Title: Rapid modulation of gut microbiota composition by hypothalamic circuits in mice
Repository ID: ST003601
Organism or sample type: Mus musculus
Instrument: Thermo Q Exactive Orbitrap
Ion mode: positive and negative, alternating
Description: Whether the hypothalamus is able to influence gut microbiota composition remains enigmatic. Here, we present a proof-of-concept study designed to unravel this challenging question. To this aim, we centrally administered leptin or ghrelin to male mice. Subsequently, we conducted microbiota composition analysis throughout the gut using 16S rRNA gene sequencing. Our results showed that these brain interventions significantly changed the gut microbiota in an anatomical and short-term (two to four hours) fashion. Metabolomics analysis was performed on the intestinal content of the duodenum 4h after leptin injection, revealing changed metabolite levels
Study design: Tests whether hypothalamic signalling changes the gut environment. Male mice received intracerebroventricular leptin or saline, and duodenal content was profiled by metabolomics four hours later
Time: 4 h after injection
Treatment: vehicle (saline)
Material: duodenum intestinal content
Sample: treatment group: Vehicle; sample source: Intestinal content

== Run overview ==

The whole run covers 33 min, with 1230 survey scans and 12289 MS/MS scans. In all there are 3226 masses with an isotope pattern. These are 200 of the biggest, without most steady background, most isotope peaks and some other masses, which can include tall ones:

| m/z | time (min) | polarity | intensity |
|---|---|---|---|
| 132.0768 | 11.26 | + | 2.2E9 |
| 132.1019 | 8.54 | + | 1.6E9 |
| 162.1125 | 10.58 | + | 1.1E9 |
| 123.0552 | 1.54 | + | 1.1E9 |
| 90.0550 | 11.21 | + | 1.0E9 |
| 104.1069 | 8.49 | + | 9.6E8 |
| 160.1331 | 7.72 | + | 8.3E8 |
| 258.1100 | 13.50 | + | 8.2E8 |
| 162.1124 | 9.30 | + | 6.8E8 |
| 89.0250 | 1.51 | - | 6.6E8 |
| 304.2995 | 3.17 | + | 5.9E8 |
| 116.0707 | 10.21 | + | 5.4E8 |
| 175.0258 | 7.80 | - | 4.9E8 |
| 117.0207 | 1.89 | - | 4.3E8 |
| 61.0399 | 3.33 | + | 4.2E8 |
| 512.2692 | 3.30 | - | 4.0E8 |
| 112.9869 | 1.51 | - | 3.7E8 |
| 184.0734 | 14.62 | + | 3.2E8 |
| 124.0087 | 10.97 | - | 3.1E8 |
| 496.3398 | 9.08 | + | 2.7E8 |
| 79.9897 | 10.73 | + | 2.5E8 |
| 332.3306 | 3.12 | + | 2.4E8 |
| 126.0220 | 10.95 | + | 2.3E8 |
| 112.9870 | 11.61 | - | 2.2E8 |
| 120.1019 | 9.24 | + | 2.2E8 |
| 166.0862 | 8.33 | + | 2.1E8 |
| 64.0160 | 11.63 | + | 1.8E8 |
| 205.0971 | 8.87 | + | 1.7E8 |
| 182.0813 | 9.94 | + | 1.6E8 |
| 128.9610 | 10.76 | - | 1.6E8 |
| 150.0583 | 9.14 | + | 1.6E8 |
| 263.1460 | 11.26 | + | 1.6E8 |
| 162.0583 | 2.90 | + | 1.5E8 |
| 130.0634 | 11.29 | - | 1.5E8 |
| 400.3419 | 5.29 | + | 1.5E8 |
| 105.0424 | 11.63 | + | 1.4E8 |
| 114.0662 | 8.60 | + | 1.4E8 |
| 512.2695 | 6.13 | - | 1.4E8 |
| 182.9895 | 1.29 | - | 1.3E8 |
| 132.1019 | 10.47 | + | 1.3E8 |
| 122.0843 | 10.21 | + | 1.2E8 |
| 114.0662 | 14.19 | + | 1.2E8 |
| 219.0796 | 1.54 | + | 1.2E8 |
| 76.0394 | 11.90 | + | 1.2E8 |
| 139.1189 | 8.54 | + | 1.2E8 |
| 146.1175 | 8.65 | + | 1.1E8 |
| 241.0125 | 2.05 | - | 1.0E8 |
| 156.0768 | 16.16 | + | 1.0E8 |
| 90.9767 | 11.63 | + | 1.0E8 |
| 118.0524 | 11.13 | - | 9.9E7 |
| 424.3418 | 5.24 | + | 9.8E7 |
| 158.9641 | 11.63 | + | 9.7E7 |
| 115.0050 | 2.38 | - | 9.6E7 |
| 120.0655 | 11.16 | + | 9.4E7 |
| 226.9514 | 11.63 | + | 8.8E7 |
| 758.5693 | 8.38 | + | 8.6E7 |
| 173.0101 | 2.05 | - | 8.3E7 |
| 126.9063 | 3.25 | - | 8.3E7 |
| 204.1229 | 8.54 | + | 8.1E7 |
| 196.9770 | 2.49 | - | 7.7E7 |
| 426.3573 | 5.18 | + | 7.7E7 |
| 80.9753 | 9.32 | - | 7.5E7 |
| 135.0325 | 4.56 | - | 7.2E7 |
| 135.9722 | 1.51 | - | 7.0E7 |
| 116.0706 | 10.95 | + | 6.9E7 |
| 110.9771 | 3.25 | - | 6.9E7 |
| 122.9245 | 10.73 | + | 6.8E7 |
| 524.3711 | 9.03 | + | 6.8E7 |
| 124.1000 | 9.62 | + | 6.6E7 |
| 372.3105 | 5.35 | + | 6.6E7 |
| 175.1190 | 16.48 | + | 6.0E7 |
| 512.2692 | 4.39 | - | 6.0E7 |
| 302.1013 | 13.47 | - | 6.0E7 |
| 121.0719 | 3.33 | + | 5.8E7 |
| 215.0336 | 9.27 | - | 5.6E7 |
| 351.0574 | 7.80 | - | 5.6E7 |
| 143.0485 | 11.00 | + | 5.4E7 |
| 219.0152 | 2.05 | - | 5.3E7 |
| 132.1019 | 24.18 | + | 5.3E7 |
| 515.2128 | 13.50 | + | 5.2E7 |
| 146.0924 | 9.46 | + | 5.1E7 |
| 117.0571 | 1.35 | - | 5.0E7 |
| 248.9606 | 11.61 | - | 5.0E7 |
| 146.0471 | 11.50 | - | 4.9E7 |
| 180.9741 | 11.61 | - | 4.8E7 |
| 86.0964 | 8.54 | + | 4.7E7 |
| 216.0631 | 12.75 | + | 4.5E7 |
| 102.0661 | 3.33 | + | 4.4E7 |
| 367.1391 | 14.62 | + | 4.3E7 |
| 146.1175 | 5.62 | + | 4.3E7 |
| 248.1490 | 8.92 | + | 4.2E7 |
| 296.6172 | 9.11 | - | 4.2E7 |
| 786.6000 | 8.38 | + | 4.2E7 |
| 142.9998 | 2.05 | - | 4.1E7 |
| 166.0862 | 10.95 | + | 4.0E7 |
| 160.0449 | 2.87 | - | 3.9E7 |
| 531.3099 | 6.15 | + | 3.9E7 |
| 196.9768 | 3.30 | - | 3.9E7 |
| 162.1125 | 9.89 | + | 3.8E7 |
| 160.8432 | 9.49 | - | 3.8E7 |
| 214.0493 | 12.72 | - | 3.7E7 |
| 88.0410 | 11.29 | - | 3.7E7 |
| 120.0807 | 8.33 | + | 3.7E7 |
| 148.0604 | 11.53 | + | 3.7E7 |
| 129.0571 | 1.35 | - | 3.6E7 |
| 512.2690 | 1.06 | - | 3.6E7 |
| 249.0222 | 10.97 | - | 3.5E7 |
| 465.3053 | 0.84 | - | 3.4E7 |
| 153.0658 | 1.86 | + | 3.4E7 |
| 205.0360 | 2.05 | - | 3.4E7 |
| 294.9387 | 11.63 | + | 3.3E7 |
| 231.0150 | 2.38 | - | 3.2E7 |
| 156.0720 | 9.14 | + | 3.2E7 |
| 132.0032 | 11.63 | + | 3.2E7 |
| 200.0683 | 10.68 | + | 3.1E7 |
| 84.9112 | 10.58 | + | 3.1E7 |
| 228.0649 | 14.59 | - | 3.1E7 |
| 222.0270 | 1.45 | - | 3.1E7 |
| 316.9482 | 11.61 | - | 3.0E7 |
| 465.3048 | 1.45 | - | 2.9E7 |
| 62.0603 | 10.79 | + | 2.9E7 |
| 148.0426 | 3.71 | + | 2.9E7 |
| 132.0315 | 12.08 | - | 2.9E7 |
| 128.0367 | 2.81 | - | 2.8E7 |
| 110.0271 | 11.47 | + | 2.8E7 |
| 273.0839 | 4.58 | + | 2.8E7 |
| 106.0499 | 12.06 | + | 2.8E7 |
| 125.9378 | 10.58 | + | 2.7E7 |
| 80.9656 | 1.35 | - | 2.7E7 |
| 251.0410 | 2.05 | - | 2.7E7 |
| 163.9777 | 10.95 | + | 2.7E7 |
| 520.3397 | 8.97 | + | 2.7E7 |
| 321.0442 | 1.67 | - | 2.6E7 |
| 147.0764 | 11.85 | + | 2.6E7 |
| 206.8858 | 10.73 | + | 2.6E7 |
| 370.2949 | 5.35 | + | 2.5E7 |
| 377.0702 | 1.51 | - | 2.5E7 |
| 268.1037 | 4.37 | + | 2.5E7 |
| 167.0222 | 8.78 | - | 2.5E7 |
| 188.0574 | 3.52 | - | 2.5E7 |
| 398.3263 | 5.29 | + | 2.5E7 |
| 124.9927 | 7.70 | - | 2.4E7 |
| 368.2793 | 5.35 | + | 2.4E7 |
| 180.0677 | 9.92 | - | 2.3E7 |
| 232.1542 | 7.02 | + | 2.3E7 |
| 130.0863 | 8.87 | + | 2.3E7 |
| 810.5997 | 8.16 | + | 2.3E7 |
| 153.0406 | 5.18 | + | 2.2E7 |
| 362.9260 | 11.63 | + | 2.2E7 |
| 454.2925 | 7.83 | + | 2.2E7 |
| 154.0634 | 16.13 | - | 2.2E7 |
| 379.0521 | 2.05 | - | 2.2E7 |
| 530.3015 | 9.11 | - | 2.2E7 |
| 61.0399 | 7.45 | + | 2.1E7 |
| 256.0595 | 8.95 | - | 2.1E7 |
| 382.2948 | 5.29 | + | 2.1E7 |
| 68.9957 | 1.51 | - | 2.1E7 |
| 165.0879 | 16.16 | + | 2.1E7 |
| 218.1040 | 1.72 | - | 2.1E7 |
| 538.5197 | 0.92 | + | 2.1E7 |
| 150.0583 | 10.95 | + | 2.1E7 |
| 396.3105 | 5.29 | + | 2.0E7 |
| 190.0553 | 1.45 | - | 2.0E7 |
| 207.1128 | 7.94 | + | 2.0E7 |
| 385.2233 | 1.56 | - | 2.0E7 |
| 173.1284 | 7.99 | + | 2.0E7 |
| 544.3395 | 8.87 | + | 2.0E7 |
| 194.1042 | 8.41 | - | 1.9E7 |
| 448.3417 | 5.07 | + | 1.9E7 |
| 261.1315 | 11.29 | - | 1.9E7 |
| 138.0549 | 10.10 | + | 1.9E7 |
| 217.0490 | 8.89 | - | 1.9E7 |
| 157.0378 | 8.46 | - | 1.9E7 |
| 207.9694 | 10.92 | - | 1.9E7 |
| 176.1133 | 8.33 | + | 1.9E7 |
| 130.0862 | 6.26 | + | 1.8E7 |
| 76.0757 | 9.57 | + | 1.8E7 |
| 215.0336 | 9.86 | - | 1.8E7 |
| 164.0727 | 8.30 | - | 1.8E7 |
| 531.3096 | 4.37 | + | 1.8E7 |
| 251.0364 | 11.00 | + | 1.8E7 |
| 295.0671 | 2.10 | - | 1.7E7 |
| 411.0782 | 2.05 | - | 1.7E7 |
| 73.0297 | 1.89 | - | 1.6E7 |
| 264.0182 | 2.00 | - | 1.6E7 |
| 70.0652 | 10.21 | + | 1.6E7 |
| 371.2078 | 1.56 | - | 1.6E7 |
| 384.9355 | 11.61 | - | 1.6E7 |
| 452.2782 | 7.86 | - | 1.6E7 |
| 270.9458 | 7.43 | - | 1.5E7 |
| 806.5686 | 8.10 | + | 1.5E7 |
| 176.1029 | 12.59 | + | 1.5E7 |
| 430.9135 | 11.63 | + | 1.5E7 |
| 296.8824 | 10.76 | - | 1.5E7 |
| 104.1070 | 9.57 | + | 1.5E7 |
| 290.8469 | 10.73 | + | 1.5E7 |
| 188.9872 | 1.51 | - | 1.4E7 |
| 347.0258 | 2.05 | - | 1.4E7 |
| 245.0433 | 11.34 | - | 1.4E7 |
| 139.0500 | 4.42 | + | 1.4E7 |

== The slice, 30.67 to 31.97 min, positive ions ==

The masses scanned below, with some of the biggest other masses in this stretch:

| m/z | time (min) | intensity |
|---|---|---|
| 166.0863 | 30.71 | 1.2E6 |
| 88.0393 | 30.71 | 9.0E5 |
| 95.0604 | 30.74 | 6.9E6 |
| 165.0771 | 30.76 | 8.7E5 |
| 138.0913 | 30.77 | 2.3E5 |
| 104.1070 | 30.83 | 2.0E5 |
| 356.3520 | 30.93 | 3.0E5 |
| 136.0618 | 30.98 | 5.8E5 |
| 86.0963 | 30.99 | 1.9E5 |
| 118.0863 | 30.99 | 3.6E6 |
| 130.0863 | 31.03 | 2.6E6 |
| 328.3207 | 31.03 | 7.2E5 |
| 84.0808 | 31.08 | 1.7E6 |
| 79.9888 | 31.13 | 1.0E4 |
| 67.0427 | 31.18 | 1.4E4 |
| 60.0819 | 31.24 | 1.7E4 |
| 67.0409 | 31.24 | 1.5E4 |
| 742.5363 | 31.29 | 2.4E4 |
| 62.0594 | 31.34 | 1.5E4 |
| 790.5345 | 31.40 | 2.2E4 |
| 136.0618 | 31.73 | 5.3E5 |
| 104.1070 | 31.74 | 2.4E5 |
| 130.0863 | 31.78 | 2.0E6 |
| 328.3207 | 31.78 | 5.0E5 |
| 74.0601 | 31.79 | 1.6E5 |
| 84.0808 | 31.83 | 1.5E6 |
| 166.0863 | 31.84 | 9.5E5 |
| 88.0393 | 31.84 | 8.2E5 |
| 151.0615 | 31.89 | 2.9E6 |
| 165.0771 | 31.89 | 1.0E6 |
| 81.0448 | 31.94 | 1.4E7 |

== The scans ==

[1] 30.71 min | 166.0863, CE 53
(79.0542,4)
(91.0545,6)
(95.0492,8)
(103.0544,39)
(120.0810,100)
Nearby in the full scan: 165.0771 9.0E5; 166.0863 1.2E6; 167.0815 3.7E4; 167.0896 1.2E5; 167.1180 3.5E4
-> [M+H]+, C9H11NO2, NC(Cc1ccccc1)C(=O)O, Phenylalanine [level 2]. Compound class: Organic acids and derivatives / Carboxylic acids and derivatives.
Assigned peaks:
120.0810 = C8H10N+ phenylalanine immonium
103.0544 = C8H7+
95.0492 = C6H7O+
91.0545 = C7H7+ benzyl/tropylium
79.0542 = C6H7+ (piece *c1ccccc1)

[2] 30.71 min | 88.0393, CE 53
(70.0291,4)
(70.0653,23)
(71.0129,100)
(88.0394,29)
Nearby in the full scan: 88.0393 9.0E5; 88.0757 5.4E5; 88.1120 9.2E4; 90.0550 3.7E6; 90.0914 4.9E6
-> The ion is C3H6NO2+. Confidence 1.00.
Assigned peaks:
88.0394 = precursor
71.0129 = C3H3O2+

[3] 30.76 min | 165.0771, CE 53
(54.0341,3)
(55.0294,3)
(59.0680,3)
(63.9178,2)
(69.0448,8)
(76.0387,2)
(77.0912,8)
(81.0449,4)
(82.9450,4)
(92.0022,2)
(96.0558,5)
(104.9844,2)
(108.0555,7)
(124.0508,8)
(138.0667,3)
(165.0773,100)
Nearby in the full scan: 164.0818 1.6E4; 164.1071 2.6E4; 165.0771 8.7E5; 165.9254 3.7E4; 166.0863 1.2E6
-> The ion is C7H9N4O+. Confidence 1.00. Likely class: Imidazopyrimidines.
Assigned peaks:
165.0773 = precursor
138.0667 = C6H8N3O+
124.0508 = C5H6N3O+
108.0555 = C5H6N3+
96.0558 = C4H6N3+
81.0449 = C4H5N2+
69.0448 = C3H5N2+
55.0294 = C2H3N2+
54.0341 = C3H4N+

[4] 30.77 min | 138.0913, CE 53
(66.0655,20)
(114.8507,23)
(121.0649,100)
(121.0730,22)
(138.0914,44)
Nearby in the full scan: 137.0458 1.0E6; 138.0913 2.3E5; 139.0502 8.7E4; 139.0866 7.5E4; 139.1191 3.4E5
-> The ion is C8H12NO+. Confidence 1.00.
Assigned peaks:
138.0914 = precursor
121.0649 = C8H9O+

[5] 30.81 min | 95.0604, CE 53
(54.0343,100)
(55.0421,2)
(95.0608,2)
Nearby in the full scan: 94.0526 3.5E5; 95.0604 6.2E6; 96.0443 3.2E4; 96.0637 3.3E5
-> The ion is C5H7N2+. Confidence 1.00.
Assigned peaks:
95.0608 = precursor
54.0343 = C3H4N+

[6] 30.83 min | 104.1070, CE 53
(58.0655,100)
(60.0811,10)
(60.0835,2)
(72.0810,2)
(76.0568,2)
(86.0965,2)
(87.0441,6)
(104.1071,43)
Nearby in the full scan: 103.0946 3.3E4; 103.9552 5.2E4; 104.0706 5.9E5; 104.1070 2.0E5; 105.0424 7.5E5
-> The ion is C5H14NO+. Confidence 1.00. Likely class: Organonitrogen compounds.
Assigned peaks:
104.1071 = precursor
60.0811 = C3H10N+
58.0655 = C3H8N+

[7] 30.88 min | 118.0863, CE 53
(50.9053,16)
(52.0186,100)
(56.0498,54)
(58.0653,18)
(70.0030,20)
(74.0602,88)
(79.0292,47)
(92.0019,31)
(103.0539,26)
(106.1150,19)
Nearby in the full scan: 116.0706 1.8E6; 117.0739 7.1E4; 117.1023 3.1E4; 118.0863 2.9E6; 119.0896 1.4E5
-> The ion is C5H12NO2+. Confidence 0.99.
Assigned peaks:
74.0602 = C3H8NO+
58.0653 = C3H8N+
56.0498 = C3H6N+
52.0186 = C3H2N+

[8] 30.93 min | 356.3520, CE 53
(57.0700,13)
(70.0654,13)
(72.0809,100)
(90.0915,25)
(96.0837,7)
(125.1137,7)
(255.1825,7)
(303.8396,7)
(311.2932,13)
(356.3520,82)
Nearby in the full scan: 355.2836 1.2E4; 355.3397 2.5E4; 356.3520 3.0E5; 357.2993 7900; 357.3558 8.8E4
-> C22H46NO2+; most likely C22H45NO2 as [M+H]+. No structure assigned. Confidence 0.99. Likely class: Fatty Acyls.
Assigned peaks:
356.3520 = precursor
90.0915 = C4H12NO+
72.0809 = C4H10N+
70.0654 = C4H8N+
57.0700 = C4H9+
Ranked candidates for C22H45NO2 [M+H]+:
0.28 2-(dimethylamino)ethyl octadecanoate, CCCCCCCCCCCCCCCCCC(=O)OCCN(C)C
0.04 1-(dimethylamino)ethyl octadecanoate, CCCCCCCCCCCCCCCCCC(=O)OC(C)N(C)C
0.68 other

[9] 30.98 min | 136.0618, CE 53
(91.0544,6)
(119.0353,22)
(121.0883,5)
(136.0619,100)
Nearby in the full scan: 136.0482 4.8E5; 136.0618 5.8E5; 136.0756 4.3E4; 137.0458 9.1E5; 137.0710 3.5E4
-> The ion is C5H6N5+. Confidence 1.00.
Assigned peaks:
136.0619 = precursor
119.0353 = C5H3N4+

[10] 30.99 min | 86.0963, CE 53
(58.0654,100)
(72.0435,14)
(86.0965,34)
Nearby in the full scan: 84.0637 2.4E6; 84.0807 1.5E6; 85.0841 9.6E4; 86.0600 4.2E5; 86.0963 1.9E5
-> The ion is C5H12N+. Another ion of the same compound would help confirm this. Confidence 0.98.
Assigned peaks:
86.0965 = precursor
58.0654 = C3H8N+

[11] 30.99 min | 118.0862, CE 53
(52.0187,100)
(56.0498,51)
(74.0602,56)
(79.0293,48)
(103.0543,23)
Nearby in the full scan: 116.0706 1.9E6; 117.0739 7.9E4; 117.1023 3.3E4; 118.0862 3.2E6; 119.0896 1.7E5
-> The ion is C5H12NO2+. Confidence 0.99.
Assigned peaks:
74.0602 = C3H8NO+
56.0498 = C3H6N+
52.0187 = C3H2N+

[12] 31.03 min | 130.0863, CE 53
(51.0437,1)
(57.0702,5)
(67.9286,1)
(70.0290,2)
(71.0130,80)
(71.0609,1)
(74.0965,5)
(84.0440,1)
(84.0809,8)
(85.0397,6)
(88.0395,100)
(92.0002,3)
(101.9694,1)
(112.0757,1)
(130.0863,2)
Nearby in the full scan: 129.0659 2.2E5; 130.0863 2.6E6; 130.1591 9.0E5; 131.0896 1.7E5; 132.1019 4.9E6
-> C6H12NO2+; most likely C6H11NO2 as [M+H]+. No structure assigned. Confidence 0.95.
Assigned peaks:
130.0863 = precursor
88.0395 = C3H6NO2+
84.0809 = C5H10N+
74.0965 = C4H12N+
71.0130 = C3H3O2+
57.0702 = C4H9+
Ranked candidates for C6H11NO2 [M+H]+:
0.09 CC(C)NC(=O)C=CO (in silico)
0.03 3-propoxyprop-2-enamide, CCCOC=CC(N)=O
0.03 3-hydroxy-N-propylprop-2-enamide, CCCNC(=O)C=CO
0.85 other

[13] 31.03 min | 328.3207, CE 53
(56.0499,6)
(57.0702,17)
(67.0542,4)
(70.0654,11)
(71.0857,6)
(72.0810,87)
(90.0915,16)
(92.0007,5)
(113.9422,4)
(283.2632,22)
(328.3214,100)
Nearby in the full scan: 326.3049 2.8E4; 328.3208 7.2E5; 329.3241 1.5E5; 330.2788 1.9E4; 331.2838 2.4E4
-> C20H42NO2+; most likely C20H41NO2 as [M+H]+. No structure assigned. Confidence 0.98. Likely class: Fatty Acyls.
Assigned peaks:
328.3214 = precursor
283.2632 = C18H35O2+
90.0915 = C4H12NO+
72.0810 = C4H10N+
71.0857 = C5H11+
70.0654 = C4H8N+
67.0542 = C5H7+
57.0702 = C4H9+
56.0499 = C3H6N+
Ranked candidates for C20H41NO2 [M+H]+:
0.16 2-(dimethylamino)ethyl hexadecanoate, CCCCCCCCCCCCCCCC(=O)OCCN(C)C
0.09 1-(dimethylamino)ethyl hexadecanoate, CCCCCCCCCCCCCCCC(=O)OC(C)N(C)C
0.75 other

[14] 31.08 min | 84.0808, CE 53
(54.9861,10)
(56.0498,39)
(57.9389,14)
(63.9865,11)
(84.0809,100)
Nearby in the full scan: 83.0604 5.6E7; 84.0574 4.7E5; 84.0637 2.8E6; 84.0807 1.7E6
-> The ion is C5H10N+. May be an in-source fragment. Confidence 1.00.
Assigned peaks:
84.0809 = precursor
56.0498 = C3H6N+

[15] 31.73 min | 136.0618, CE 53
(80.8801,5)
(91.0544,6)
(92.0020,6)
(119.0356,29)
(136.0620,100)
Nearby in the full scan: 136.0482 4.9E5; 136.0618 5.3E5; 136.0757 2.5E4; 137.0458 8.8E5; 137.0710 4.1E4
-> The ion is C5H6N5+. Confidence 0.99.
Assigned peaks:
136.0620 = precursor
119.0356 = C5H3N4+

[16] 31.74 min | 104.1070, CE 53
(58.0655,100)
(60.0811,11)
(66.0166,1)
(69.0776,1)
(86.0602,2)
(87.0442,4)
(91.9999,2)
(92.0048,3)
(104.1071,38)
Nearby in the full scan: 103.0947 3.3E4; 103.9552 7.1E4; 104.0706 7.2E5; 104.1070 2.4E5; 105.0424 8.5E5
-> The ion is C5H14NO+. Confidence 1.00.
Assigned peaks:
104.1071 = precursor
60.0811 = C3H10N+
58.0655 = C3H8N+

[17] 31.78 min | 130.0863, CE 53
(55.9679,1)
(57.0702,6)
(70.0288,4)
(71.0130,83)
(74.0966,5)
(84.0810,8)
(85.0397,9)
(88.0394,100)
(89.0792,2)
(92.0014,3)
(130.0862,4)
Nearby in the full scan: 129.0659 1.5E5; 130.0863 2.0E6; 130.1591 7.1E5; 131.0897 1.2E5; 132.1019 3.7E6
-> C6H12NO2+; most likely C6H11NO2 as [M+H]+. No structure assigned. Confidence 0.95.
Assigned peaks:
130.0862 = precursor
88.0394 = C3H6NO2+
84.0810 = C5H10N+
74.0966 = C4H12N+
71.0130 = C3H3O2+
57.0702 = C4H9+
Ranked candidates for C6H11NO2 [M+H]+:
0.09 CC(C)NC(=O)C=CO (in silico)
0.03 3-propoxyprop-2-enamide, CCCOC=CC(N)=O
0.03 3-hydroxy-N-propylprop-2-enamide, CCCNC(=O)C=CO
0.85 other

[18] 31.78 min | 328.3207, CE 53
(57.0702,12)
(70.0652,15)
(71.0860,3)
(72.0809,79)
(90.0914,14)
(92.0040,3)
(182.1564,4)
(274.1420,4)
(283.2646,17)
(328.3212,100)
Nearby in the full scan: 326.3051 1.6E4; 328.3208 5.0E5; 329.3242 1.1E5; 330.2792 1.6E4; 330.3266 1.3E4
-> C20H42NO2+; most likely C20H41NO2 as [M+H]+. No structure assigned. Confidence 0.98. Likely class: Fatty Acyls.
Assigned peaks:
328.3212 = precursor
90.0914 = C4H12NO+
72.0809 = C4H10N+
71.0860 = C5H11+
70.0652 = C4H8N+
57.0702 = C4H9+
Ranked candidates for C20H41NO2 [M+H]+:
0.16 2-(dimethylamino)ethyl hexadecanoate, CCCCCCCCCCCCCCCC(=O)OCCN(C)C
0.09 1-(dimethylamino)ethyl hexadecanoate, CCCCCCCCCCCCCCCC(=O)OC(C)N(C)C
0.75 other

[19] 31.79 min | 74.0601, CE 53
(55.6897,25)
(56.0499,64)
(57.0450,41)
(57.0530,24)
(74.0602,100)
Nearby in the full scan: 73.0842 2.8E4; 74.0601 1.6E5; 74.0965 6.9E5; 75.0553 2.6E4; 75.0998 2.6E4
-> C3H8NO+; most likely C3H7NO as [M+H]+. No structure assigned. The spectrum may be mixed.

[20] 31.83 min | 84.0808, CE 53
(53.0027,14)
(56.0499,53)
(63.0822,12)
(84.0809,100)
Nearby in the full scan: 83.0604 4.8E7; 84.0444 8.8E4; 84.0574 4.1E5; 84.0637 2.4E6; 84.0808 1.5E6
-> The ion is C5H10N+. May be an in-source fragment. Confidence 1.00.
Assigned peaks:
84.0809 = precursor
56.0499 = C3H6N+

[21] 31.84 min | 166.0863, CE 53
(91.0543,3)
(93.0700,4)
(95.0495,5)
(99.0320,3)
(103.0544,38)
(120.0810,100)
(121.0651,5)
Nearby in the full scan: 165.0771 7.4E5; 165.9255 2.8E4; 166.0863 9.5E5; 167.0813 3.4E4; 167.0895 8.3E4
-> Phenylalanine, C9H11NO2, [M+H]+, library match (level 2). SMILES NC(Cc1ccccc1)C(=O)O Isomers are not excluded.
Assigned peaks:
120.0810 = C8H10N+ phenylalanine immonium
103.0544 = C8H7+
95.0495 = C6H7O+
93.0700 = C7H9+ (piece *Cc1ccccc1)
91.0543 = C7H7+ benzyl/tropylium

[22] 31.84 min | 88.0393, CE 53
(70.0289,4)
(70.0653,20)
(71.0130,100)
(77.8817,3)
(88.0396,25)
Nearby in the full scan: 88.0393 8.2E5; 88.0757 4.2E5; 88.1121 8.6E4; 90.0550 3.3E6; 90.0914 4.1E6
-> The ion is C3H6NO2+. Confidence 1.00.
Assigned peaks:
88.0396 = precursor
71.0130 = C3H3O2+
70.0289 = C3H4NO+

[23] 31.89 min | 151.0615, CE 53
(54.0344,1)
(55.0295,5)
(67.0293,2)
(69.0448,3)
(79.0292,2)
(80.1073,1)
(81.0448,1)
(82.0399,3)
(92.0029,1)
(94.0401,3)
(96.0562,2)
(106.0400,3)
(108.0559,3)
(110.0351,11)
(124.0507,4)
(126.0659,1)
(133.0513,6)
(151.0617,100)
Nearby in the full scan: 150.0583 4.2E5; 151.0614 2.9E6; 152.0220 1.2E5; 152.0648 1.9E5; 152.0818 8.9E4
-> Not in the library, but it fragments like Hypoxanthine (O=c1[nH]cnc2[nH]cnc12) offset by +14.0157 = +CH2. Likely C6H6N4O, observed as [M+H]+. The scaffold is a hypothesis.
Assigned peaks:
151.0617 = precursor
133.0513 = C6H5N4+
124.0507 = C5H6N3O+
110.0351 = C4H4N3O+
108.0559 = C5H6N3+
106.0400 = C5H4N3+
96.0562 = C4H6N3+
94.0401 = C4H4N3+
82.0399 = C3H4N3+
81.0448 = C4H5N2+
79.0292 = C4H3N2+
69.0448 = C3H5N2+
67.0293 = C3H3N2+
55.0295 = C2H3N2+
54.0344 = C3H4N+

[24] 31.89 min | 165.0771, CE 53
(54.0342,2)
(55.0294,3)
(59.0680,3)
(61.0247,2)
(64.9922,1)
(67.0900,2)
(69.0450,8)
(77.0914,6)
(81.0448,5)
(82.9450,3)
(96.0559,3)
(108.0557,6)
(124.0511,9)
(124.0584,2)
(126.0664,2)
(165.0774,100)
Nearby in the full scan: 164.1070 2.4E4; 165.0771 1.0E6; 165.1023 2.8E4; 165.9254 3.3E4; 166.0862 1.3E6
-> The ion is C7H9N4O+. Confidence 1.00.
Assigned peaks:
165.0774 = precursor
126.0664 = C5H8N3O+
124.0511 = C5H6N3O+
108.0557 = C5H6N3+
96.0559 = C4H6N3+
81.0448 = C4H5N2+
69.0450 = C3H5N2+
55.0294 = C2H3N2+
54.0342 = C3H4N+

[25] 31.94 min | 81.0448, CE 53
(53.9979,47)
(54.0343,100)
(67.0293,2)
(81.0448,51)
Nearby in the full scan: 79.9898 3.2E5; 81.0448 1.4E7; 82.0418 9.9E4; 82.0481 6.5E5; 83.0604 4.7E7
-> C4H5N2+; most likely C4H4N2 as [M+H]+. No structure assigned. Confidence 0.90.
Assigned peaks:
81.0448 = precursor
54.0343 = C3H4N+

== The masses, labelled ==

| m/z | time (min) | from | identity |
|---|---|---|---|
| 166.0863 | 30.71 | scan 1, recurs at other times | putatively Phenylalanine, C9H11NO2 [M+H]+ (perhaps background, or a peak's tail) |
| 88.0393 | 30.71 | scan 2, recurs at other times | C3H6NO2+ (perhaps background, or a peak's tail) |
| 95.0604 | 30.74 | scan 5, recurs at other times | C5H7N2+ (perhaps background, or a peak's tail) |
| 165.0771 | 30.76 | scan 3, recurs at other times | C7H9N4O+ (perhaps background, or a peak's tail) |
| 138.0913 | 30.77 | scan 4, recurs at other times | C8H12NO+ (perhaps background, or a peak's tail) |
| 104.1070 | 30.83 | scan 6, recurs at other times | C5H14NO+ (perhaps background, or a peak's tail) |
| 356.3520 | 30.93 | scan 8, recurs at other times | probably C22H45NO2 [M+H]+ (perhaps background, or a peak's tail) |
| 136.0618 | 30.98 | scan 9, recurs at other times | C5H6N5+ (perhaps background, or a peak's tail) |
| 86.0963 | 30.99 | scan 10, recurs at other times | probably C5H12N+ (perhaps background, or a peak's tail) |
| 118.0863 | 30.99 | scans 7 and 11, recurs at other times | C5H12NO2+ (perhaps background, or a peak's tail) |
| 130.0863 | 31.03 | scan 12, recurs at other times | probably C6H11NO2 [M+H]+ (perhaps background, or a peak's tail) |
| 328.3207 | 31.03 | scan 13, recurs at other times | probably C20H41NO2 [M+H]+ (perhaps background, or a peak's tail) |
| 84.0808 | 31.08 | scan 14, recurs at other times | C5H10N+ (perhaps background, or a peak's tail) |
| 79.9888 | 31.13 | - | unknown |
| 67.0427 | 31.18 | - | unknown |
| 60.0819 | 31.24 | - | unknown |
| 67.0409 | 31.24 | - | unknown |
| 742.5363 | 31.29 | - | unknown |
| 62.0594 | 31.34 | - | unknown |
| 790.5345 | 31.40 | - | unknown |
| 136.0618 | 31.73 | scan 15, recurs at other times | C5H6N5+ (perhaps background, or a peak's tail) |
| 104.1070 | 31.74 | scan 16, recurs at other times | C5H14NO+ (perhaps background, or a peak's tail) |
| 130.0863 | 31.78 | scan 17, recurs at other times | probably C6H11NO2 [M+H]+ (perhaps background, or a peak's tail) |
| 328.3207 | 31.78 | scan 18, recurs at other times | probably C20H41NO2 [M+H]+ (perhaps background, or a peak's tail) |
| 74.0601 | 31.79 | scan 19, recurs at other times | probably C3H7NO [M+H]+ (the spectrum may be mixed) (perhaps background, or a peak's tail) |
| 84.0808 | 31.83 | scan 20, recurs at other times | C5H10N+ (perhaps background, or a peak's tail) |
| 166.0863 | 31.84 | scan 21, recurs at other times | putatively Phenylalanine, C9H11NO2 [M+H]+ (perhaps background, or a peak's tail) |
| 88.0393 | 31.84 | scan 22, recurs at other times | C3H6NO2+ (perhaps background, or a peak's tail) |
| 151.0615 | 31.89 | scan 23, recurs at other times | probably C6H6N4O [M+H]+ (perhaps background, or a peak's tail) |
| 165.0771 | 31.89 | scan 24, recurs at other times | C7H9N4O+ (perhaps background, or a peak's tail) |
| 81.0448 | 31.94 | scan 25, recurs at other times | probably C4H4N2 [M+H]+ (perhaps background, or a peak's tail) |